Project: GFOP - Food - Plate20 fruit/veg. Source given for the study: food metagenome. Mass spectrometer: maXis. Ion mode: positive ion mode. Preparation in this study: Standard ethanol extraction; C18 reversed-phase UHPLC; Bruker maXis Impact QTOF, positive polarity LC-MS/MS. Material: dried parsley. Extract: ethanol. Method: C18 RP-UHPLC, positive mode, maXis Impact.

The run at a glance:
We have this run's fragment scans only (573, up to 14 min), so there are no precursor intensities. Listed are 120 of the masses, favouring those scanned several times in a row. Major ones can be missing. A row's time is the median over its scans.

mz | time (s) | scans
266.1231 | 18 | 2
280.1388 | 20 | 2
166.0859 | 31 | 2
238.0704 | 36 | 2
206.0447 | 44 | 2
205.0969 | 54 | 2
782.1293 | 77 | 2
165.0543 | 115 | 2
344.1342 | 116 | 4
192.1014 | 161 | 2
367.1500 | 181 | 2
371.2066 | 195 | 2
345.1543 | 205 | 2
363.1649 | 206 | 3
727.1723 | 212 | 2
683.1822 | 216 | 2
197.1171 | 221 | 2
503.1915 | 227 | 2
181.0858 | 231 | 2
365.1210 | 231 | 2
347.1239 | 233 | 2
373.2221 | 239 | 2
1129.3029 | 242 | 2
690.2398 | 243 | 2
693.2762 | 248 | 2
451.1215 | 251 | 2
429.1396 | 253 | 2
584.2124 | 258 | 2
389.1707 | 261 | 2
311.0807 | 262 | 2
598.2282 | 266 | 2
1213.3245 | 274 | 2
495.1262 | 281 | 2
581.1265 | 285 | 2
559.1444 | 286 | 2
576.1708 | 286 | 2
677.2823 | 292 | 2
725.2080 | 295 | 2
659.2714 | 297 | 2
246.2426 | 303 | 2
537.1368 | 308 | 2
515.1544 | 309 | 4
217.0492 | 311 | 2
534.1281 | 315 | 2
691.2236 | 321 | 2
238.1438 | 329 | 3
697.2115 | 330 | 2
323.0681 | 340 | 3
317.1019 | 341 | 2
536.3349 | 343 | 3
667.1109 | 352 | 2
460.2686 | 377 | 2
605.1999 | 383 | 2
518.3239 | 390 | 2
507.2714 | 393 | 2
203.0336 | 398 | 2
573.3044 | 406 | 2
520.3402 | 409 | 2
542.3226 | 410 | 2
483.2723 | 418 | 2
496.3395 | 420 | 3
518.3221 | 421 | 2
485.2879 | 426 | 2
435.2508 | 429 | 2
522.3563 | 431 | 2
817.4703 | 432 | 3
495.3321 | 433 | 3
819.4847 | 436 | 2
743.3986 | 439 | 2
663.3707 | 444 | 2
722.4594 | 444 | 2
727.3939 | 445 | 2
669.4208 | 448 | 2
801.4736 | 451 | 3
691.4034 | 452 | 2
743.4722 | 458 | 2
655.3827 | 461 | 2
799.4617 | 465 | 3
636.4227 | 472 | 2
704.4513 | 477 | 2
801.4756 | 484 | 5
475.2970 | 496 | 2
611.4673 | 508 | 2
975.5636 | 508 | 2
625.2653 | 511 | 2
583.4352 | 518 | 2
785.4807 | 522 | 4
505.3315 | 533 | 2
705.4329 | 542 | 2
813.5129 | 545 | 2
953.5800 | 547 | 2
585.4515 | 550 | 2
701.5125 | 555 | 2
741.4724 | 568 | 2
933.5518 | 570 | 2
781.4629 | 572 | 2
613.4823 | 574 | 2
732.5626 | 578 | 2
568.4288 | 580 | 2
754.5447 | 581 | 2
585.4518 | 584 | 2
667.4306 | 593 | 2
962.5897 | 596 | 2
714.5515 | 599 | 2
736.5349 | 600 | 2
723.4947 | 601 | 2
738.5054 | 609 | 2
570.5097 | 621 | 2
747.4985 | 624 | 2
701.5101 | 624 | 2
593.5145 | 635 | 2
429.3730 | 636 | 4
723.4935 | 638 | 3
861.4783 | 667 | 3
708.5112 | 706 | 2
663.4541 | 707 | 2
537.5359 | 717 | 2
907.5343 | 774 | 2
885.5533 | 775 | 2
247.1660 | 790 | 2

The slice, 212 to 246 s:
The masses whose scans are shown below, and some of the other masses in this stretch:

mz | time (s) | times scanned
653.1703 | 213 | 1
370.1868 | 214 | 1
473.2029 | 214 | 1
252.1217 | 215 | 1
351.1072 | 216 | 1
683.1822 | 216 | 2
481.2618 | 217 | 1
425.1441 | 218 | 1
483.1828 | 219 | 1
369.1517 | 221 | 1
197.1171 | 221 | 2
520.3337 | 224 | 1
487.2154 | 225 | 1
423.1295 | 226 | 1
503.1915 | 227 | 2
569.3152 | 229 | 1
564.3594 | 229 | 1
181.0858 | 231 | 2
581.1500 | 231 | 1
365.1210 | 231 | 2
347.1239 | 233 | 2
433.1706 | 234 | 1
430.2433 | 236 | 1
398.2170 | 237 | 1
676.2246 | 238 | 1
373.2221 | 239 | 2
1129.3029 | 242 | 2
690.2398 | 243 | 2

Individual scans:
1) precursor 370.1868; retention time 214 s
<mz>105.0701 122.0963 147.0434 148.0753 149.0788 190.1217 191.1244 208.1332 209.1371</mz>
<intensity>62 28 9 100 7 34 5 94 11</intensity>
Ion C18H28NO7+, likely [M+H]+ of C18H27NO7; structure open. Estimated probability 0.98.
Ranked candidates for C18H27NO7 [M+H]+: CC(CC(=O)NCCc1ccccc1)OC1OC(CO)C(O)C(O)C1O (in silico) (0.18) | other (0.82)
Peaks: 208.1332 = C12H18NO2+ | 190.1217 = C12H16NO+ | 148.0753 = C9H10NO+ | 147.0434 = C9H7O2+ | 122.0963 = C8H12N+ | 105.0701 = C8H9+

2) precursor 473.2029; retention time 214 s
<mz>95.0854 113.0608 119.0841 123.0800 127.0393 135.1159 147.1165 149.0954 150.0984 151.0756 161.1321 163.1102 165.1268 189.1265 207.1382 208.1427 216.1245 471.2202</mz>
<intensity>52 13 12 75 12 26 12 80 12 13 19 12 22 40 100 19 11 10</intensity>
Ion C22H33O11+, likely [M+H]+ of C22H32O11; structure open. Estimated probability 0.91.
Peaks: 207.1382 = C13H19O2+ | 189.1265 = C13H17O+ | 165.1268 = C11H17O+ | 161.1321 = C12H17+ | 151.0756 = C9H11O2+ | 149.0954 = C10H13O+ | 147.1165 = C11H15+ | 135.1159 = C10H15+ | 127.0393 = C6H7O3+ | 123.0800 = C8H11O+ | 95.0854 = C7H11+

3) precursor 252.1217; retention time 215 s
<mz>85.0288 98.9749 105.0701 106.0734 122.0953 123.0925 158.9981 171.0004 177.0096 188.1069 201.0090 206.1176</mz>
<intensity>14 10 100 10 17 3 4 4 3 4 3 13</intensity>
Ion C13H18NO4+, likely [M+H]+ of C13H17NO4; structure open. Estimated probability 0.97.
Ranked candidates for C13H17NO4 [M+H]+: O=C(CCC(O)C(=O)O)NCCc1ccccc1 (in silico) (0.15) | other (0.85)
Peaks: 206.1176 = C12H16NO2+ | 122.0953 = C8H12N+ | 105.0701 = C8H9+ | 85.0288 = C4H5O2+

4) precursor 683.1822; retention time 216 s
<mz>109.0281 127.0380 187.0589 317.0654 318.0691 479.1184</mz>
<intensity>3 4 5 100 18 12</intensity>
Ion C30H35O18+, likely [M+H]+ of C30H34O18; structure open. Estimated probability 0.96. Class: Flavonoids.
Peaks: 479.1184 = C22H23O12+ | 317.0654 = C16H13O7+ | 187.0589 = C8H11O5+

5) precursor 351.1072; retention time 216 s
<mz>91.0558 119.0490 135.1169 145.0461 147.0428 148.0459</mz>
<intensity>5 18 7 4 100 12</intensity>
Ion formula probably C17H19O8+. Another ion of the same compound would help confirm this. Estimated probability 0.61.
Peaks: 147.0428 = C9H7O2+ | 135.1169 = C10H15+ | 119.0490 = C8H7O+

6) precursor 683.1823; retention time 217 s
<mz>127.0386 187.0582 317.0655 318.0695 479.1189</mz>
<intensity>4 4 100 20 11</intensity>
Ion C30H35O18+, likely [M+H]+ of C30H34O18; structure open. Estimated probability 0.95. Class: Flavonoids.
Peaks: 479.1189 = C22H23O12+ | 317.0655 = C16H13O7+ | 127.0386 = C6H7O3+

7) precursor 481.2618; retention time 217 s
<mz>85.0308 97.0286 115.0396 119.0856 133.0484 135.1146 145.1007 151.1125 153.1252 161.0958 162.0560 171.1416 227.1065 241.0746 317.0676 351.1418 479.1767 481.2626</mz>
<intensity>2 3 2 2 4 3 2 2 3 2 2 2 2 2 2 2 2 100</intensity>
Likely decaethylene glycol, OCCOCCOCCOCCOCCOCCOCCOCCOCCOCCO (C20H42O11, [M+Na]+). Another ion of the same compound would help confirm this. Estimated probability 0.71.
Peaks: 481.2626 = precursor | 227.1065 = C15H15O2+ | 161.0958 = C11H13O+ | 153.1252 = C8H18NaO+ | 145.1007 = C11H13+ | 133.0484 = C5H9O4+ | 119.0856 = C9H11+ | 115.0396 = C5H7O3+ | 97.0286 = C5H5O2+

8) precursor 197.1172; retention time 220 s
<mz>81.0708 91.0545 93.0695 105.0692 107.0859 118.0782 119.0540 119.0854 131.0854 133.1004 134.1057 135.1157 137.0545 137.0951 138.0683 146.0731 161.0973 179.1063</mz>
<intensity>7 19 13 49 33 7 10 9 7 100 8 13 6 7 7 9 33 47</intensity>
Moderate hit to Loliolide, CC1(C)CC(O)CC2(C)OC(=O)C=C12; C11H16O3 as [M+H]+. The formula is firmer than the structure. Belongs to Benzofurans.
Peaks: 179.1063 = C11H15O2+ | 137.0951 = C9H13O+ | 135.1157 = C10H15+ | 133.1004 = C10H13+ | 131.0854 = C10H11+ | 119.0854 = C9H11+ | 107.0859 = C8H11+ | 105.0692 = C8H9+ | 93.0695 = C7H9+ | 91.0545 = C7H7+

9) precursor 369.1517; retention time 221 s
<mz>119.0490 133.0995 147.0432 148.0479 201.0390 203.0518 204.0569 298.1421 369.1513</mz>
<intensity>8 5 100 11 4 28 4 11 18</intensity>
Ranked ion formulas (unconfirmed): C16H26NaO8+ 0.21.

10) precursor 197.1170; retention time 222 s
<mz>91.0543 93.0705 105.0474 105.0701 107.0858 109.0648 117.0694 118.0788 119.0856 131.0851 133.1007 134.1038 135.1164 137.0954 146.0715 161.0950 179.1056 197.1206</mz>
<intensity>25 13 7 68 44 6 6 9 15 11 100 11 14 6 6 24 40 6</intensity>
Level 2: Loliolide | C11H16O3 | [M+H]+ | CC1(C)CC(O)CC2(C)OC(=O)C=C12. (Organoheterocyclic compounds > Benzofurans).
Peaks: 179.1056 = C11H15O2+ | 161.0950 = C11H13O+ | 137.0954 = C9H13O+ | 135.1164 = C10H15+ | 133.1007 = C10H13+ | 131.0851 = C10H11+ | 119.0856 = C9H11+ | 117.0694 = C9H9+ | 109.0648 = C7H9O+ | 107.0858 = C8H11+ | 105.0701 = C8H9+ | 93.0705 = C7H9+ | 91.0543 = C7H7+

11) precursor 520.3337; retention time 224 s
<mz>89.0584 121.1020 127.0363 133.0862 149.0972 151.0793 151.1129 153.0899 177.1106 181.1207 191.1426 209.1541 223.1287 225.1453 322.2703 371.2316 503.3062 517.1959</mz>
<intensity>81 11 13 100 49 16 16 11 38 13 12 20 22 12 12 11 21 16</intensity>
Likely undecaethylene glycol, OCCOCCOCCOCCOCCOCCOCCOCCOCCOCCOCCO (C22H46O12, [M+NH4]+).

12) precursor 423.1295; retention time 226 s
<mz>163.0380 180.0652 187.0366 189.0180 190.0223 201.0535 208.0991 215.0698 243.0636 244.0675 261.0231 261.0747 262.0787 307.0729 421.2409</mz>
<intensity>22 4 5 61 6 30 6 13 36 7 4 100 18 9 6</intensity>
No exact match. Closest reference: Columbianetin glucopyranoside, CC(C)(OC1OC(CO)C(O)C(O)C1O)C1Cc2c(ccc3ccc(=O)oc23)O1 ([M+H]+ 409.1493), shifted by +13.9793 (+O -H2). Ion C20H23O10+, neutral C20H22O10. Treat the relationship as a lead only.
Peaks: 261.0747 = C14H13O5+ | 243.0636 = C14H11O4+ | 215.0698 = C13H11O3+ | 201.0535 = C12H9O3+ | 163.0380 = C9H7O3+

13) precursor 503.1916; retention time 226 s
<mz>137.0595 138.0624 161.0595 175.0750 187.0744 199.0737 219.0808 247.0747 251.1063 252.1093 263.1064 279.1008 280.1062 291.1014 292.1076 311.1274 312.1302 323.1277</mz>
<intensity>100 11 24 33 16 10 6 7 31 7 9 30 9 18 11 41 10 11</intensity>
[M+H-H2O]+ of Dehydrodiconiferyl alcohol 4-O-beta-D-glucopyranoside (C26H32O11); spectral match. COc1cc(C=CCO)cc2c1OC(c1ccc(OC3OC(CO)C(O)C(O)C3O)c(OC)c1)C2CO Isomers are not excluded. Belongs to 2-arylbenzofuran flavonoids.
Peaks: 323.1277 = C20H19O4+ | 311.1274 = C19H19O4+ | 292.1076 = C19H16O3+• | 291.1014 = C19H15O3+ | 279.1008 = C18H15O3+ | 263.1064 = C18H15O2+ | 251.1063 = C17H15O2+ | 247.0747 = C17H11O2+ | 219.0808 = C16H11O+ | 187.0744 = C12H11O2+ | 175.0750 = C11H11O2+ | 161.0595 = C10H9O2+ | 137.0595 = C8H9O2+

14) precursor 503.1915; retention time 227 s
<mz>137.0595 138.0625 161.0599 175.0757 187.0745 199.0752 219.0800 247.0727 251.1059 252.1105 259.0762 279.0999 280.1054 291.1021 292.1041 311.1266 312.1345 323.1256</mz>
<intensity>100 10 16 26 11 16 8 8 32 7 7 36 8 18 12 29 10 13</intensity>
Dehydrodiconiferyl alcohol 4-O-beta-D-glucopyranoside, C26H32O11, [M+H-H2O]+, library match (level 2). SMILES COc1cc(C2Oc3c(OC)cc(C=CCO)cc3C2CO)ccc1OC1OC(CO)C(O)C(O)C1O No standard was run, so an isomer is possible. Compound class: Phenylpropanoids and polyketides > 2-arylbenzofuran flavonoids.
Peaks: 323.1256 = C20H19O4+ | 312.1345 = C19H20O4+• | 311.1266 = C19H19O4+ | 291.1021 = C19H15O3+ | 279.0999 = C18H15O3+ | 259.0762 = C18H11O2+ | 251.1059 = C17H15O2+ | 219.0800 = C16H11O+ | 199.0752 = C13H11O2+ | 187.0745 = C12H11O2+ | 175.0757 = C11H11O2+ | 161.0599 = C10H9O2+ | 137.0595 = C8H9O2+

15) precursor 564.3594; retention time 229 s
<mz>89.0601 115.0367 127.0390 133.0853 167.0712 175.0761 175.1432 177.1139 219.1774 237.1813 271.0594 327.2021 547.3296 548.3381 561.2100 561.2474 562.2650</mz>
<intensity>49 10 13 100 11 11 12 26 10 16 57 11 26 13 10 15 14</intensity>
Ion formula C24H54NO13+; adduct and structure open. Estimated probability 0.98. Class: Organooxygen compounds.
Peaks: 547.3296 = C24H51O13+ | 327.2021 = C14H31O8+ | 177.1139 = C11H15NO+• | 133.0853 = C6H13O3+ | 127.0390 = C6H7O3+ | 89.0601 = C4H9O2+

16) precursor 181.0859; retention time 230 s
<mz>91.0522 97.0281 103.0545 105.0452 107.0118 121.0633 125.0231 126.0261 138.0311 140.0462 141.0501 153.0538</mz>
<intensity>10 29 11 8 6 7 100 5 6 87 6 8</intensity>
Ion C10H13O3+, likely [M+H]+ of C10H12O3; structure open. Estimated probability 0.99.
Peaks: 153.0538 = C8H9O3+ | 140.0462 = C7H8O3+• | 125.0231 = C6H5O3+ | 103.0545 = C8H7+ | 97.0281 = C5H5O2+

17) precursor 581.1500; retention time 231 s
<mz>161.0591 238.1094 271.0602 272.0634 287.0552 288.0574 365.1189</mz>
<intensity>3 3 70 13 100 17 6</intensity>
Ion formula C26H29O15+; adduct and structure open. Estimated probability 0.99. Class: Flavonoids.
Peaks: 287.0552 = C15H11O6+ | 271.0602 = C15H11O5+

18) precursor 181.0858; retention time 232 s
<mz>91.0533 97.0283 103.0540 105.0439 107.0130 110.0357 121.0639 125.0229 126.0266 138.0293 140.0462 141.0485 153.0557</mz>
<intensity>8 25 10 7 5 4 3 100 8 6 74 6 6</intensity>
Level 3: related to the [M+H]+ ion of 3',5'-Dimethoxy-4'-hydroxyacetophenone, COc1cc(C(C)=O)cc(OC)c1O, with -O (-15.9949 Da). Likely C10H12O3, observed as [M+H]+. Treat the relationship as a lead only.
Peaks: 140.0462 = C7H8O3+• | 125.0229 = C6H5O3+ | 97.0283 = C5H5O2+

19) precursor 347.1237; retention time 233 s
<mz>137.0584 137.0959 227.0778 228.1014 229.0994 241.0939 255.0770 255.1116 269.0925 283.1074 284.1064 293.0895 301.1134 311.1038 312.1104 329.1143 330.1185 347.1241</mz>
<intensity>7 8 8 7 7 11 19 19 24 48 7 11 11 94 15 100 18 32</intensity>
Ion C17H19N2O6+, likely [M+H]+ of C17H18N2O6; structure open. Estimated probability 0.87.
Ranked candidates for C17H18N2O6 [M+H]+: O=Cc1cc(CCC(=O)O)c(Cc2[nH]c(C=O)cc2CCC(=O)O)[nH]1 (0.20) | other (0.80)
Peaks: 347.1241 = precursor | 329.1143 = C17H17N2O5+ | 312.1104 = C17H16N2O4+• | 311.1038 = C17H15N2O4+ | 293.0895 = C14H15NO6+• | 283.1074 = C16H15N2O3+ | 269.0925 = C15H13N2O3+ | 255.1116 = C15H15N2O2+ | 255.0770 = C14H11N2O3+ | 241.0939 = C11H15NO5+• | 228.1014 = C14H14NO2+ | 137.0959 = C9H13O+ | 137.0584 = C8H9O2+

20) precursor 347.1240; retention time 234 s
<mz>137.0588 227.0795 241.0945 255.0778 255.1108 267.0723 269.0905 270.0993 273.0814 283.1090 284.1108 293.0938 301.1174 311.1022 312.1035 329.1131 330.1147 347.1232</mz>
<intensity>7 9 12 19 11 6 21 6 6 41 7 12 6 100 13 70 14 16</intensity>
Ion C17H19N2O6+, likely [M+H]+ of C17H18N2O6; structure open. Estimated probability 0.86.
Ranked candidates for C17H18N2O6 [M+H]+: O=Cc1cc(CCC(=O)O)c(Cc2[nH]c(C=O)cc2CCC(=O)O)[nH]1 (0.20) | other (0.80)
Peaks: 347.1232 = precursor | 329.1131 = C17H17N2O5+ | 311.1022 = C17H15N2O4+ | 301.1174 = C16H17N2O4+ | 269.0905 = C15H13N2O3+ | 255.1108 = C15H15N2O2+ | 241.0945 = C11H15NO5+• | 137.0588 = C8H9O2+

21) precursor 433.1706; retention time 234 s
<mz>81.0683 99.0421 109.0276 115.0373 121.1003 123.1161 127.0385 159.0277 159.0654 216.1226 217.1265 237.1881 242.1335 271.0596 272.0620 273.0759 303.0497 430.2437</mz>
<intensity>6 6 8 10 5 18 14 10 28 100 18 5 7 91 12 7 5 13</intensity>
Small ions: 123.1161 C9H15+, 121.1003 C9H13+.

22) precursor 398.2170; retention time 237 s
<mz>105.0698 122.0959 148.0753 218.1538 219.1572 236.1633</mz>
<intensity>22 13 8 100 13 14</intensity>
Ion C20H32NO7+, likely [M+H]+ of C20H31NO7; structure open. Estimated probability 0.97.
Peaks: 236.1633 = C14H22NO2+ | 218.1538 = C14H20NO+ | 148.0753 = C9H10NO+ | 122.0959 = C8H12N+ | 105.0698 = C8H9+

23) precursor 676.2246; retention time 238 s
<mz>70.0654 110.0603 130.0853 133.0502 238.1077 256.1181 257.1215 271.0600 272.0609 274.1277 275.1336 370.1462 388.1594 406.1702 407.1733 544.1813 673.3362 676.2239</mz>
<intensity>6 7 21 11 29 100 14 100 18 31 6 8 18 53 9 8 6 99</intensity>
Small ions: 110.0603 C6H8NO+, 70.0654 C4H8N+. Ranked ion formulas (unconfirmed): C32H38NO15+ 0.42.

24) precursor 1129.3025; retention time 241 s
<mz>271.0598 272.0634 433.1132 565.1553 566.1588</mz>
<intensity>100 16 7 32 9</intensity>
Ion formula C52H57O28+; adduct and structure open. Estimated probability 0.99.
Ranked candidates for C26H28O14 [2M+H]+: Apiin, O=c1cc(-c2ccc(O)cc2)oc2cc(OC3OC(CO)C(O)C(O)C3OC3OCC(O)(CO)C3O)cc(O)c12 (0.17) | other (0.83)
Peaks: 433.1132 = C21H21O10+ | 271.0598 = C15H11O5+

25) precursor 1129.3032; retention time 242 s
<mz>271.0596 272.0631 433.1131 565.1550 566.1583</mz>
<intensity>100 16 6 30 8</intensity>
Ion formula C52H57O28+; adduct and structure open. Estimated probability 0.99.
Ranked candidates for C26H28O14 [2M+H]+: Apiin, O=c1cc(-c2ccc(O)cc2)oc2cc(OC3OC(CO)C(O)C(O)C3OC3OCC(O)(CO)C3O)cc(O)c12 (0.17) | other (0.83)
Peaks: 433.1131 = C21H21O10+ | 271.0596 = C15H11O5+

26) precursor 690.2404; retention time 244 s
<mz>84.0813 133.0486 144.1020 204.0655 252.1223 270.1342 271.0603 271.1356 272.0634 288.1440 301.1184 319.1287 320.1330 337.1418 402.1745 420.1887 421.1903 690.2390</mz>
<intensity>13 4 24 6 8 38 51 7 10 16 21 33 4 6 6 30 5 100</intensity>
Ion C33H40NO15+, likely [M+H]+ of C33H39NO15; structure open. Estimated probability 0.75.
Peaks: 690.2390 = precursor | 402.1745 = C18H28NO9+ | 337.1418 = C21H21O4+ | 288.1440 = C13H22NO6+ | 271.0603 = C15H11O5+ | 270.1342 = C13H20NO5+ | 252.1223 = C13H18NO4+ | 204.0655 = C11H10NO3+ | 144.1020 = C7H14NO2+ | 133.0486 = C5H9O4+ | 84.0813 = C5H10N+

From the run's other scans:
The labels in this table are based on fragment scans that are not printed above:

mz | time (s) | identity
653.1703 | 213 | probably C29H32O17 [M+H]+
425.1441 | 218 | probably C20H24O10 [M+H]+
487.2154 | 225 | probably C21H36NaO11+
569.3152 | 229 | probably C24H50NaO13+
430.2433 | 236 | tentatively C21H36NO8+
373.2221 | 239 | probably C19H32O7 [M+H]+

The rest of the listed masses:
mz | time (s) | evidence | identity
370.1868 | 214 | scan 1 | probably C18H27NO7 [M+H]+
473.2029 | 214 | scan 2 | probably C22H32O11 [M+H]+
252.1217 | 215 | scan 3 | probably C13H17NO4 [M+H]+
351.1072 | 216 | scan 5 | tentatively C17H19O8+
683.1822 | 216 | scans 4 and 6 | probably C30H34O18 [M+H]+
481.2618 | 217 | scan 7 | likely decaethylene glycol, C20H42O11 [M+Na]+, usually a lab contaminant
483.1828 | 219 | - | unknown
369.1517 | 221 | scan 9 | unknown
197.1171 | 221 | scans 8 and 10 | putatively Loliolide, C11H16O3 [M+H]+
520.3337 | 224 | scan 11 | likely undecaethylene glycol, C22H46O12 [M+NH4]+, usually a lab contaminant
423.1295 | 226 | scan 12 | probably C20H22O10 [M+H]+
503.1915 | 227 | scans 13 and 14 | putatively Dehydrodiconiferyl alcohol 4-O-beta-D-glucopyranoside or an isomer, C26H32O11 [M+H-H2O]+
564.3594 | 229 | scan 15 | C24H54NO13+
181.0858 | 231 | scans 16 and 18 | probably C10H12O3 [M+H]+
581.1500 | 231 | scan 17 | C26H29O15+
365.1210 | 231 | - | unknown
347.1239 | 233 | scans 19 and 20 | probably C17H18N2O6 [M+H]+
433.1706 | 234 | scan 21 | unknown
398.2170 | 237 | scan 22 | probably C20H31NO7 [M+H]+
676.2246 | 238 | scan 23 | unknown
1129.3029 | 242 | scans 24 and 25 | C52H57O28+
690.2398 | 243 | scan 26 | probably C33H39NO15 [M+H]+